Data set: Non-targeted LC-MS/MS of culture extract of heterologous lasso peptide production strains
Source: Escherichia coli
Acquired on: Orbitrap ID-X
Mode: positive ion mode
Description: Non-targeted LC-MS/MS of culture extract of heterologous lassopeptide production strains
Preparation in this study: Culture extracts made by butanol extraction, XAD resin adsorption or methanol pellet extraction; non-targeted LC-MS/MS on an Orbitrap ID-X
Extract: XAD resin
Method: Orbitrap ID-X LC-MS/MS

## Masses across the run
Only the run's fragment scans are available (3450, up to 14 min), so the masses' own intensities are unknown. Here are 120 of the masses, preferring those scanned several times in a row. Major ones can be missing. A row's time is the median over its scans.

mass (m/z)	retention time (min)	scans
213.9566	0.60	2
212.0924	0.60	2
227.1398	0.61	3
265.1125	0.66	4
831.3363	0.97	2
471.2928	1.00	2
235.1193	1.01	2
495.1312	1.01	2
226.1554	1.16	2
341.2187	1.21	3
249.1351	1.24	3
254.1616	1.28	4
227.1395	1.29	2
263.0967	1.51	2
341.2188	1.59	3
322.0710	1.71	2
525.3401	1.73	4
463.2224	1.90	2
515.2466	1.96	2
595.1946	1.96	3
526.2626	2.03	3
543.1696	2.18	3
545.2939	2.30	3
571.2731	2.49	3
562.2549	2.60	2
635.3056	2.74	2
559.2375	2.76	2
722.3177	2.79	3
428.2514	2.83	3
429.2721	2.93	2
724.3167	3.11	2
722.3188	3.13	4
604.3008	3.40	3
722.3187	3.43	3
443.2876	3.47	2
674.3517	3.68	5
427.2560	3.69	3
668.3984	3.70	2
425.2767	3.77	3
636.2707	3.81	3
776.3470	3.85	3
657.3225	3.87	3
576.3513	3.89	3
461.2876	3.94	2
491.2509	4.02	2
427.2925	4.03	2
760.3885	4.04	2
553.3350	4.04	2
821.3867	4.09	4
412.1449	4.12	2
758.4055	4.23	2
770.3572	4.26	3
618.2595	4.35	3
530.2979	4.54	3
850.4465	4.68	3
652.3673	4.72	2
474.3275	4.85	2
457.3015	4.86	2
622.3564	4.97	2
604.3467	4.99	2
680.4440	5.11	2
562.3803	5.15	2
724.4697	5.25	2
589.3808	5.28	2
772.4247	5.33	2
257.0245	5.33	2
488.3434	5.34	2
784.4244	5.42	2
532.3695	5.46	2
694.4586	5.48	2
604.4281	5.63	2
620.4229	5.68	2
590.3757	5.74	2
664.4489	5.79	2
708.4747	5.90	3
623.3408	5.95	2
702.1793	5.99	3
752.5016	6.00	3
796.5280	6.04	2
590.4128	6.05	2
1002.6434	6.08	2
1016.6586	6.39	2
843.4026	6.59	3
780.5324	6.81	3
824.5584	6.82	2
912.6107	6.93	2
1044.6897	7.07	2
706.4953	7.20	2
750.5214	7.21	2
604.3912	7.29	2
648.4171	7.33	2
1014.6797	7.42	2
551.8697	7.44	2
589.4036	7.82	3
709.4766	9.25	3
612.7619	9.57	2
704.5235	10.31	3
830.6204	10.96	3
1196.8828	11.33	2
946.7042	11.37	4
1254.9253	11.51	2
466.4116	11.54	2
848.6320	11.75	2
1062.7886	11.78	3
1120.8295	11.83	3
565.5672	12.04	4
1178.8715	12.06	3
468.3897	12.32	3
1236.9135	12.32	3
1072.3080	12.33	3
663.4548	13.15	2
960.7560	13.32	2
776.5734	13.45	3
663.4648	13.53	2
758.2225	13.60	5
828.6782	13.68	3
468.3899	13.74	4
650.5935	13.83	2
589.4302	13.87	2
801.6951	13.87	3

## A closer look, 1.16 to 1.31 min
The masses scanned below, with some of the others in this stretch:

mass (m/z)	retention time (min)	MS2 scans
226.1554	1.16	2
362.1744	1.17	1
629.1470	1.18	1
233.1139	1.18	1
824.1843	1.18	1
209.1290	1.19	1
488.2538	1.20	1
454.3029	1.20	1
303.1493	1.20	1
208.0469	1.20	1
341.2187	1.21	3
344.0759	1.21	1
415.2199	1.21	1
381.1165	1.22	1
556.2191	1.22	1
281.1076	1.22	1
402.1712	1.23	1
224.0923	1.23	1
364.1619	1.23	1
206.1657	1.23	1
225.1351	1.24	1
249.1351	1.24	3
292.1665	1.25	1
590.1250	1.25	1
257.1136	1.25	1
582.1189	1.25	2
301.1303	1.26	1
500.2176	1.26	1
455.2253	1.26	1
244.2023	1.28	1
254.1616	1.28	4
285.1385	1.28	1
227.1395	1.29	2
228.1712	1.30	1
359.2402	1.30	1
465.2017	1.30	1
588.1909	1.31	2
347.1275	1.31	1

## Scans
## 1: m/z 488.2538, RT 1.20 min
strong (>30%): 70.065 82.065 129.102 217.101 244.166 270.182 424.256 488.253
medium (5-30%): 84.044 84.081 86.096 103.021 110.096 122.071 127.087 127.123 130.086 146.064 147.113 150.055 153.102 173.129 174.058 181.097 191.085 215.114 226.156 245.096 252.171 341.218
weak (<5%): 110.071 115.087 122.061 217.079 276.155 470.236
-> Best ion formula, uncertain: C21H38N5O6S+. (p = 0.51).
Possible structures for C21H37N5O6S [M+H]+ (probability): CS(=O)CCC(NC(=O)C1CCCN1C(=O)C(CCCCN)NC(=O)C1CCCN1)C(=O)O (in silico) 25% | something else 75%
Annotated peaks: 70.065 C4H8N+ | 82.065 C5H8N+ | 84.044 C4H6NO+ | 84.081 C5H10N+ | 86.096 C5H12N+ | 103.021 C4H7OS+ | 110.096 C7H12N+ | 115.087 C5H11N2O+ | 122.061 C7H8NO+ | 122.071 C6H8N3+ | 127.087 C6H11N2O+ | 127.123 C7H15N2+ | 129.102 C6H13N2O+ | 130.086 C6H12NO2+ | 146.064 C6H12NOS+ | 147.113 C6H15N2O2+ | 150.055 C8H8NO2+ | 153.102 C8H13N2O+ | 173.129 C8H17N2O2+ | 174.058 C7H12NO2S+ | 181.097 C9H13N2O2+ | 215.114 C8H15N4O3+ | 217.079 C12H13N2S+ | 226.156 C11H20N3O2+ | 244.166 C11H22N3O3+ | 252.171 C13H22N3O2+ | 270.182 C13H24N3O3+ | 341.218 C16H29N4O4+ | 424.256 C20H34N5O5+ (CH4OS lost) | 488.253 C21H38N5O6S+ precursor

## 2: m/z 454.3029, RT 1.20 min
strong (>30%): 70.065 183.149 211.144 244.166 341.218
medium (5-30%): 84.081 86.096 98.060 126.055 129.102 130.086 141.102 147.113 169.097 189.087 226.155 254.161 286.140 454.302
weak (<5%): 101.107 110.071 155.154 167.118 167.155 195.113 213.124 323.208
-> C22H40N5O5+; most likely C22H39N5O5 as [M+H]+. No structure assigned. (p = 0.98). Class: Polypeptides.
Possible structures for C22H39N5O5 [M+H]+ (probability): CCC(C)C(N)C(=O)N1CCCC1C(=O)N1CCCC1C(=O)NC(CCCCN)C(=O)O (in silico) 20% | something else 80%
Annotated peaks: 70.065 C4H8N+ | 84.081 C5H10N+ | 86.096 C5H12N+ | 98.060 C5H8NO+ | 126.055 C6H8NO2+ | 129.102 C6H13N2O+ | 130.086 C6H12NO2+ | 141.102 C7H13N2O+ | 147.113 C6H15N2O2+ | 169.097 C8H13N2O2+ | 183.149 C10H19N2O+ | 189.087 C7H13N2O4+ | 211.144 C11H19N2O2+ | 226.155 C11H20N3O2+ | 244.166 C11H22N3O3+ | 254.161 C11H20N5O2+ | 286.140 C12H20N3O5+ | 341.218 C16H29N4O4+ | 454.302 C22H40N5O5+ precursor

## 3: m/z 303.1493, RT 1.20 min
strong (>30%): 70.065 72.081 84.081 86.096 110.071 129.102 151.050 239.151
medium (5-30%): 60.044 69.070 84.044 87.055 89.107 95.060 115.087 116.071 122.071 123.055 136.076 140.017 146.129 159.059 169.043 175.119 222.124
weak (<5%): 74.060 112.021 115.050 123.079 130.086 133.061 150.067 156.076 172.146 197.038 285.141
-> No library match. Candidate ion formulas, none certain: C12H23N4O3S+, score 0.65. Top candidate: [M+H]+ of C12H22N4O3S. Under C12H23N4O3S+: assigned ions: 239.151 C11H19N4O2+, 222.124 C11H16N3O2+, 175.119 C6H15N4O2+, 169.043 C7H9N2OS+, 159.059 C6H11N2OS+, 156.076 C6H10N3O2+, 151.050 C7H7N2O2+, 146.129 C6H16N3O+, 140.017 C6H6NOS+, 136.076 C8H10NO+, 133.061 C4H9N2O3+, 129.102 C6H13N2O+, 123.055 C6H7N2O+, 122.071 C6H8N3+, 116.071 C5H10NO2+, 115.087 C5H11N2O+, 115.050 C4H7N2O2+, 112.021 C5H6NS+, 110.071 C5H8N3+, 95.060 C5H7N2+, 89.107 C4H13N2+, 87.055 C3H7N2O+, 86.096 C5H12N+, 84.081 C5H10N+, 84.044 C4H6NO+, 74.060 C3H8NO+, 72.081 C4H10N+, 70.065 C4H8N+, 69.070 C5H9+, 60.044 C2H6NO+.

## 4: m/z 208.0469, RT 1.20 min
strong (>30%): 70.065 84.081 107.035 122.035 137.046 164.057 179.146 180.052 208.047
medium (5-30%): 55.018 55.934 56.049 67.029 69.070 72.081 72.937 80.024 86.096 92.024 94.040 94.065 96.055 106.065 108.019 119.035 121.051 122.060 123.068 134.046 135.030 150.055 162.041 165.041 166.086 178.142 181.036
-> Tentatively Pterin-6-carboxylic acid, N=c1nc(O)c2nc(C(=O)O)cnc2[nH]1 (C7H5N5O3, [M+H]+). (p = 0.62). Class: Pteridines and derivatives.
Possible structures for C7H5N5O3 [M+H]+ (probability): Pterin-6-carboxylic acid, N=c1nc(O)c2nc(C(=O)O)cnc2[nH]1 62% | 2-amino-4-hydroxypteridine-7-carboxylic acid, Nc1nc(O)c2ncc(C(=O)O)nc2n1 23% | something else 15%
Annotated peaks: 55.018 C3H3O+ | 67.029 C3H3N2+ | 80.024 C3H2N3+ | 92.024 C4H2N3+ | 94.040 C4H4N3+ | 96.055 C4H6N3+ | 107.035 C4H3N4+ | 108.019 C4H2N3O+ | 119.035 C5H3N4+ (C2H3NO3 lost) | 121.051 C5H5N4+ (C2HNO3 lost) | 122.035 C5H4N3O+ (C2H2N2O2 lost) | 134.046 C5H4N5+ (C2H2O3 lost) | 135.030 C5H3N4O+ (C2H3NO2 lost) | 137.046 C5H5N4O+ (C2HNO2 lost) | 162.041 C6H4N5O+ (CH2O2 lost) | 164.057 C6H6N5O+ (CO2 lost) | 165.041 C6H5N4O2+ (HNCO lost) | 180.052 C6H6N5O2+ (CO lost) | 181.036 C6H5N4O3+ (HCN lost) | 208.047 C7H6N5O3+ precursor

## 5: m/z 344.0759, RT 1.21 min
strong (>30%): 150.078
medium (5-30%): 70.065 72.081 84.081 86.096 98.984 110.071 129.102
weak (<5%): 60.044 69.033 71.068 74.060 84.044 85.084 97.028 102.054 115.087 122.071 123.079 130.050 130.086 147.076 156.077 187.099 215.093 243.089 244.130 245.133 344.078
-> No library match. Candidate ion formulas, none certain: C11H15N5O6P+, score 0.65. Top candidate: [M+H]+ of C11H14N5O6P. Under C11H15N5O6P+: peaks explained: 150.078 C6H8N5+, 110.071 C5H8N3+, 98.984 H4O4P+, 86.096 C5H12N+, 84.081 C5H10N+, 84.044 C4H6NO+, 72.081 C4H10N+, 70.065 C4H8N+.

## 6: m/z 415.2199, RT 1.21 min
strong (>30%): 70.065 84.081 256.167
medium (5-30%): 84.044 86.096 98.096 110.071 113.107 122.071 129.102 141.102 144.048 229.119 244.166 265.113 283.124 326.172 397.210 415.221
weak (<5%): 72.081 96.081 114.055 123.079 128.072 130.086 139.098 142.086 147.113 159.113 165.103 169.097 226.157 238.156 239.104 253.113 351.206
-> C18H31N4O7+; most likely C18H30N4O7 as [M+H]+. No structure assigned. (p = 0.92).
Annotated peaks: 70.065 C4H8N+ | 84.044 C4H6NO+ | 84.081 C5H10N+ | 86.096 C5H12N+ | 98.096 C6H12N+ | 110.071 C5H8N3+ | 113.107 C6H13N2+ | 122.071 C6H8N3+ | 129.102 C6H13N2O+ | 130.086 C6H12NO2+ | 139.098 C6H11N4+ | 141.102 C7H13N2O+ | 142.086 C7H12NO2+ | 229.119 C10H17N2O4+ | 244.166 C11H22N3O3+ | 256.167 C12H22N3O3+ | 283.124 C8H19N4O7+ | 326.172 C15H24N3O5+ (C3H7NO2 lost) | 415.221 C18H31N4O7+ precursor

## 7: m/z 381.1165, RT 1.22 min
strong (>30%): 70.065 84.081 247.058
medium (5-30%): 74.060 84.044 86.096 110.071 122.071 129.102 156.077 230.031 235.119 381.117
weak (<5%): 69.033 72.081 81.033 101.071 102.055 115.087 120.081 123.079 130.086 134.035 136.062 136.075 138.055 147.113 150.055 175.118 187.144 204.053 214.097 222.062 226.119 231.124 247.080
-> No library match. Candidate ion formulas, none certain: C14H17N6O7+, score 0.23. Small ions: 156.077 C6H10N3O2+, 122.071 C6H8N3+, 110.071 C5H8N3+, 86.096 C5H12N+, 84.081 C5H10N+, 84.044 C4H6NO+, 74.060 C3H8NO+, 70.065 C4H8N+. Possible markers: 110.071 (histidine immonium), 84.081 (lysine or pipecolate immonium), 70.065 (proline immonium).

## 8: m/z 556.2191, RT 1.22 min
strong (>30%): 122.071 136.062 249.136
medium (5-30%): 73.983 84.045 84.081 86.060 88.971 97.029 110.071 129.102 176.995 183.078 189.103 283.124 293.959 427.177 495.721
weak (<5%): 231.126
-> C22H34N7O8S+; most likely C22H33N7O8S as [M+H]+. No structure assigned. A better scan would help confirm this. (p = 0.73).
Possible structures for C22H33N7O8S [M+H]+ (probability): CC(=C(CCO)SCC(NC(=O)CCC(N)C(=O)O)C(=O)NCC(=O)O)N(C=O)Cc1cnc(C)nc1N (in silico) 10% | something else 90%
Annotated peaks: 84.045 C4H6NO+ | 84.081 C5H10N+ | 86.060 C4H8NO+ | 97.029 C5H5O2+ | 110.071 C5H8N3+ | 122.071 C6H8N3+ | 129.102 C6H13N2O+ | 136.062 C5H6N5+ | 189.103 C11H13N2O+ | 249.136 C12H17N4O2+

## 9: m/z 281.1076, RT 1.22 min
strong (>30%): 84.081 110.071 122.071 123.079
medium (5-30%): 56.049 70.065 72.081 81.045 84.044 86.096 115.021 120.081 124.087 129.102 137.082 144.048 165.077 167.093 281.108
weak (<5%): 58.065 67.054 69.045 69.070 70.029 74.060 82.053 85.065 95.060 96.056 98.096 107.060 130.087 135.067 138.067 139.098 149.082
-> C12H17N4O2S+; most likely C12H16N4O2S as [M+H]+. No structure assigned. (p = 0.85). Class: Diazines.
Possible structures for C12H16N4O2S [M+H]+ (probability): Cc1ncc(Cn2c(C)c(CCO)sc2=O)c(N)n1 26% | something else 74%
Annotated peaks: 56.049 C3H6N+ | 69.070 C5H9+ | 70.065 C4H8N+ | 72.081 C4H10N+ | 81.045 C4H5N2+ | 84.044 C4H6NO+ | 84.081 C5H10N+ | 86.096 C5H12N+ | 95.060 C5H7N2+ | 110.071 C5H8N3+ | 115.021 C5H7OS+ | 120.081 C8H10N+ | 122.071 C6H8N3+ | 123.079 C6H9N3+• | 124.087 C6H10N3+ | 129.102 C6H13N2O+ | 137.082 C6H9N4+ | 144.048 C6H10NOS+ | 165.077 C7H9N4O+ | 167.093 C7H11N4O+ | 281.108 C12H17N4O2S+ precursor

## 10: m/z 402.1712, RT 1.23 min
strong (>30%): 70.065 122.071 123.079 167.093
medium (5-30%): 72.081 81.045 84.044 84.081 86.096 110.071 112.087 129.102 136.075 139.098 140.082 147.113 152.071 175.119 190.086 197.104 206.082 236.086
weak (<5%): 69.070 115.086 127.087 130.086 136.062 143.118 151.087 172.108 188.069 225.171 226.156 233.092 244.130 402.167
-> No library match. Candidate ion formulas, none certain: C18H24N7O2S+, score 0.17. Small ions: 152.071 C8H10NO2+, 147.113 C6H15N2O2+, 140.082 C6H10N3O+, 139.098 C6H11N4+, 129.102 C6H13N2O+, 122.071 C6H8N3+, 112.087 C5H10N3+, 110.071 C5H8N3+, 86.096 C5H12N+, 84.081 C5H10N+, 84.044 C4H6NO+, 81.045 C4H5N2+, 72.081 C4H10N+, 70.065 C4H8N+. Possible markers: 86.096 (leucine or isoleucine immonium), 84.081 (lysine or pipecolate immonium), 70.065 (proline immonium).

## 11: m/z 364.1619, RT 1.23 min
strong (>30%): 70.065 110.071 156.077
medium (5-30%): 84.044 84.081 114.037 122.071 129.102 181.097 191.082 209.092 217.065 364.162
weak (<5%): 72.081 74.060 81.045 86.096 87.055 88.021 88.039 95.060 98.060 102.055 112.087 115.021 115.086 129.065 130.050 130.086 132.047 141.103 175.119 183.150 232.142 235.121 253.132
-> C16H22N5O5+; most likely C16H21N5O5 as [M+H]+. No structure assigned. (p = 0.89). Class: Polypeptides.
Possible structures (probability): O=C1CCC(C(=O)N2CCCC2C(=O)NC(Cc2cnc[nH]2)C(=O)O)N1 as [M+H]+ (in silico) 17% | NC(CCC(=O)O)C(=O)N1CCCC1C(=O)NC(Cc1cnc[nH]1)C(=O)O as [M+H-H2O]+ 8% | O=C1CCC(C(=O)NC(CC2C=NC=N2)C(=O)N2CCCC2C(=O)O)N1 as [M+H]+ 3% | something else 72%
Annotated peaks: 70.065 C4H8N+ | 84.044 C4H6NO+ | 84.081 C5H10N+ | 86.096 C5H12N+ | 110.071 C5H8N3+ | 122.071 C6H8N3+ | 129.102 C6H13N2O+ | 156.077 C6H10N3O2+ | 181.097 C9H13N2O2+ | 191.082 C10H11N2O2+ | 209.092 C10H13N2O3+ | 364.162 C16H22N5O5+ precursor

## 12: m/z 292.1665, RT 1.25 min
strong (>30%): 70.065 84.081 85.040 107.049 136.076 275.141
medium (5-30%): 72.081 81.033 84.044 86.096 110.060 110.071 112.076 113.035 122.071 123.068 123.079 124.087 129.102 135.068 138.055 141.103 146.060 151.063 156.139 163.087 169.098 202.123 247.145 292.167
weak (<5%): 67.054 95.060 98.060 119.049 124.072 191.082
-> The ion is C15H22N3O3+. (p = 0.94). Class: Carboxylic acids and derivatives. A better scan would help confirm this.
Annotated peaks: 67.054 C5H7+ | 70.065 C4H8N+ | 72.081 C4H10N+ | 81.033 C5H5O+ | 84.044 C4H6NO+ | 84.081 C5H10N+ | 85.040 C3H5N2O+ | 86.096 C5H12N+ | 107.049 C7H7O+ | 110.060 C6H8NO+ | 110.071 C5H8N3+ | 112.076 C6H10NO+ | 113.035 C4H5N2O2+ | 119.049 C8H7O+ | 122.071 C6H8N3+ | 123.068 C7H9NO+• | 123.079 C6H9N3+• | 124.087 C6H10N3+ | 129.102 C6H13N2O+ | 136.076 C8H10NO+ | 138.055 C7H8NO2+ | 141.103 C7H13N2O+ | 146.060 C9H8NO+ | 156.139 C9H18NO+ | 163.087 C9H11N2O+ | 169.098 C8H13N2O2+ | 191.082 C10H11N2O2+ | 202.123 C13H16NO+ (C2H6N2O2 lost) | 247.145 C14H19N2O2+ (CH3NO lost) | 292.167 C15H22N3O3+ precursor

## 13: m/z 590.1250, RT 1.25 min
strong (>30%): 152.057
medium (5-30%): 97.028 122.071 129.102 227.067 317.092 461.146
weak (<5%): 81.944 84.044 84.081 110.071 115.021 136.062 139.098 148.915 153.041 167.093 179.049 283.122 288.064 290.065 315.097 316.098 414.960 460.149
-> C19H25N7O13P+; most likely C19H24N7O13P as [M+H]+. No structure assigned. (p = 0.85).
Possible structures for C19H24N7O13P [M+H]+ (probability): Nc1nc2c(ncn2C2OC(CO)C(OP(=O)(O)OCC3OC(n4ccc(=O)[nH]c4=O)C(O)C3O)C2O)c(=O)[nH]1 12% | N=c1nc(O)c2ncn(C3OC(COP(=O)(O)OC4C(O)C(CO)OC4n4ccc(O)nc4=O)C(O)C3O)c2[nH]1 10% | Nc1nc2c(ncn2C2OC(COP(=O)(O)OC3C(CO)OC(n4ccc(=O)[nH]c4=O)C3O)C(O)C2O)c(=O)[nH]1 4% | something else 74%
Annotated peaks: 97.028 C5H5O2+ | 122.071 C6H8N3+ | 129.102 C6H13N2O+ | 136.062 C5H6N5+ | 152.057 C5H6N5O+

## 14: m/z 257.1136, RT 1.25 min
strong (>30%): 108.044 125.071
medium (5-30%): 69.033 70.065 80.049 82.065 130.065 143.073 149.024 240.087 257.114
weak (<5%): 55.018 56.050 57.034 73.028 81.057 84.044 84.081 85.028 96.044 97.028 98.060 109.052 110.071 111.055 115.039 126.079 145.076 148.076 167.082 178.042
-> Tentatively 1-(beta-Ribofuranosyl)-1,4-dihydronicotinamide, NC(=O)C1=CN(C2OC(CO)C(O)C2O)C=CC1 (C11H16N2O5, [M+H]+). (p = 0.52).
Possible structures for C11H16N2O5 [M+H]+ (probability): 1-(beta-Ribofuranosyl)-1,4-dihydronicotinamide, NC(=O)C1=CN(C2OC(CO)C(O)C2O)C=CC1 52% | something else 48%
Annotated peaks: 69.033 C4H5O+ | 70.065 C4H8N+ | 80.049 C5H6N+ | 82.065 C5H8N+ | 85.028 C4H5O2+ | 96.044 C5H6NO+ | 97.028 C5H5O2+ | 108.044 C6H6NO+ | 125.071 C6H9N2O+ | 130.065 C9H8N+ | 149.024 C8H5O3+ | 240.087 C11H14NO5+ (NH3 lost) | 257.114 C11H17N2O5+ precursor

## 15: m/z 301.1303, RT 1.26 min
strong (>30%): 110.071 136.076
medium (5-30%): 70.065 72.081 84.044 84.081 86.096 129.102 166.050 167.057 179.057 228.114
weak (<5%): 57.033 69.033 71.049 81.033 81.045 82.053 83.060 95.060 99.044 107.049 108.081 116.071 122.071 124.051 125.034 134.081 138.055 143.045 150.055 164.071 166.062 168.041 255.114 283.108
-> C15H17N4O3+; most likely C15H16N4O3 as [M+H]+. No structure assigned. (p = 0.84). Class: Carboxylic acids and derivatives. A better scan would help confirm this.
Possible structures (probability): O=C1NC(Cc2cnc[nH]2)C(=O)NC1Cc1ccc(O)cc1 as [M+H]+ (in silico) 17% | YH dipeptide, NC(Cc1ccc(O)cc1)C(=O)NC(Cc1cnc[nH]1)C(=O)O as [M+H-H2O]+ 5% | something else 78%
Annotated peaks: 70.065 C4H8N+ | 72.081 C4H10N+ | 81.033 C5H5O+ | 84.044 C4H6NO+ | 84.081 C5H10N+ | 86.096 C5H12N+ | 110.071 C5H8N3+ | 136.076 C8H10NO+ | 166.050 C8H8NO3+ | 167.057 C6H7N4O2+ | 179.057 C7H7N4O2+ | 228.114 C13H14N3O+ (C2H3NO2 lost)

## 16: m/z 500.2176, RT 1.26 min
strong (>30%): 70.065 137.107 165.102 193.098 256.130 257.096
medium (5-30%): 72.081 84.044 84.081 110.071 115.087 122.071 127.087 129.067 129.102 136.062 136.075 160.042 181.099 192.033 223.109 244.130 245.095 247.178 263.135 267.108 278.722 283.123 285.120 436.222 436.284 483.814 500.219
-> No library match. No formula scored well. Small ions: 165.102 C9H13N2O+, 137.107 C8H13N2+, 127.087 C6H11N2O+, 122.071 C6H8N3+, 115.087 C5H11N2O+, 110.071 C5H8N3+, 84.081 C5H10N+, 84.044 C4H6NO+, 72.081 C4H10N+, 70.065 C4H8N+. Possible markers: 84.081 (lysine or pipecolate immonium), 70.065 (proline immonium).

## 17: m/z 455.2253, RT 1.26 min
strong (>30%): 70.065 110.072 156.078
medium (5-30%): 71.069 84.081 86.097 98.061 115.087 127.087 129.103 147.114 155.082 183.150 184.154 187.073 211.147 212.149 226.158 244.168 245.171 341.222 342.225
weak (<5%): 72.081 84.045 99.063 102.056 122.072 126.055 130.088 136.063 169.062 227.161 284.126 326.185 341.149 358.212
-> Best ion formula, uncertain: C19H31N6O7+. This ion alone may not settle the call. (p = 0.65).
Annotated peaks: 70.065 C4H8N+ | 84.081 C5H10N+ | 86.097 C5H12N+ | 98.061 C5H8NO+ | 110.072 C5H8N3+ | 115.087 C5H11N2O+ | 127.087 C6H11N2O+ | 129.103 C6H13N2O+ | 147.114 C6H15N2O2+ | 155.082 C7H11N2O2+ | 187.073 C8H7N6+ | 227.161 C9H19N6O+ | 245.171 C9H21N6O2+ | 342.225 C16H30N4O4+•

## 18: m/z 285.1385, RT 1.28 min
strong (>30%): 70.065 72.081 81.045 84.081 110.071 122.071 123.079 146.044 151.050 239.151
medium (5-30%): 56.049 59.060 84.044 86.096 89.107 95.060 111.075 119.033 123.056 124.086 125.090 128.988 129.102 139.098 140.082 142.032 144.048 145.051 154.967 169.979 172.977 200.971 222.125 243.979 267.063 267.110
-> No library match. Candidate ion formulas, none certain: C12H21N4O2S+, score 0.34. Small ions: 140.082 C6H10N3O+, 139.098 C6H11N4+, 129.102 C6H13N2O+, 124.086 C6H10N3+, 123.056 C6H7N2O+, 122.071 C6H8N3+, 110.071 C5H8N3+, 95.060 C5H7N2+, 89.107 C4H13N2+, 86.096 C5H12N+, 84.081 C5H10N+, 84.044 C4H6NO+, 81.045 C4H5N2+, 72.081 C4H10N+, 70.065 C4H8N+, 59.060 C2H7N2+, 56.049 C3H6N+. Possible markers: 110.071 (histidine immonium), 86.096 (leucine or isoleucine immonium), 84.081 (lysine or pipecolate immonium).

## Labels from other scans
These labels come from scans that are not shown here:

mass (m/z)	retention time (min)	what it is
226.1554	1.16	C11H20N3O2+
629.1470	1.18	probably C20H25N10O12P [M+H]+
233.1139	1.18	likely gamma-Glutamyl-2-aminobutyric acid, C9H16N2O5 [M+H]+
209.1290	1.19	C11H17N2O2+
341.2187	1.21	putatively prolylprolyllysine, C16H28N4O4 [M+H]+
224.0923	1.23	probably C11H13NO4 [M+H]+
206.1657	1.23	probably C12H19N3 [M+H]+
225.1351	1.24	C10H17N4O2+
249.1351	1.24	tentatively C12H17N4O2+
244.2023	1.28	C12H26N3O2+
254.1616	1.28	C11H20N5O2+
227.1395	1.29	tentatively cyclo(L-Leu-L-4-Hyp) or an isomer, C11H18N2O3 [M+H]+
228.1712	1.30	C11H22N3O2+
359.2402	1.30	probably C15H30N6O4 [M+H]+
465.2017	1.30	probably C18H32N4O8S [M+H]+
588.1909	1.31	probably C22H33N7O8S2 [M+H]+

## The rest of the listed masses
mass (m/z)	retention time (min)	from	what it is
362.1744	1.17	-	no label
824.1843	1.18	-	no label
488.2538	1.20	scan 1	tentatively C21H38N5O6S+
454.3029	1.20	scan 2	probably C22H39N5O5 [M+H]+
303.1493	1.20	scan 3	no label
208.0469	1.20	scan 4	tentatively Pterin-6-carboxylic acid, C7H5N5O3 [M+H]+
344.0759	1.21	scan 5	no label
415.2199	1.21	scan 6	probably C18H30N4O7 [M+H]+
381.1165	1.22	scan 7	no label
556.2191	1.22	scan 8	probably C22H33N7O8S [M+H]+
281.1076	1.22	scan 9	probably C12H16N4O2S [M+H]+
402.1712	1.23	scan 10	no label
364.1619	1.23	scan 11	probably C16H21N5O5 [M+H]+
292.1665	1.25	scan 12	probably C15H22N3O3+
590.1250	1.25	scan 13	probably C19H24N7O13P [M+H]+
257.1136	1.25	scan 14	tentatively 1-(beta-Ribofuranosyl)-1,4-dihydronicotinamide, C11H16N2O5 [M+H]+
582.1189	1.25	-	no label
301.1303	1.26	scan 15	probably C15H16N4O3 [M+H]+
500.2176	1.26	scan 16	no label
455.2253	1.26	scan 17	tentatively C19H31N6O7+
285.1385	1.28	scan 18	no label
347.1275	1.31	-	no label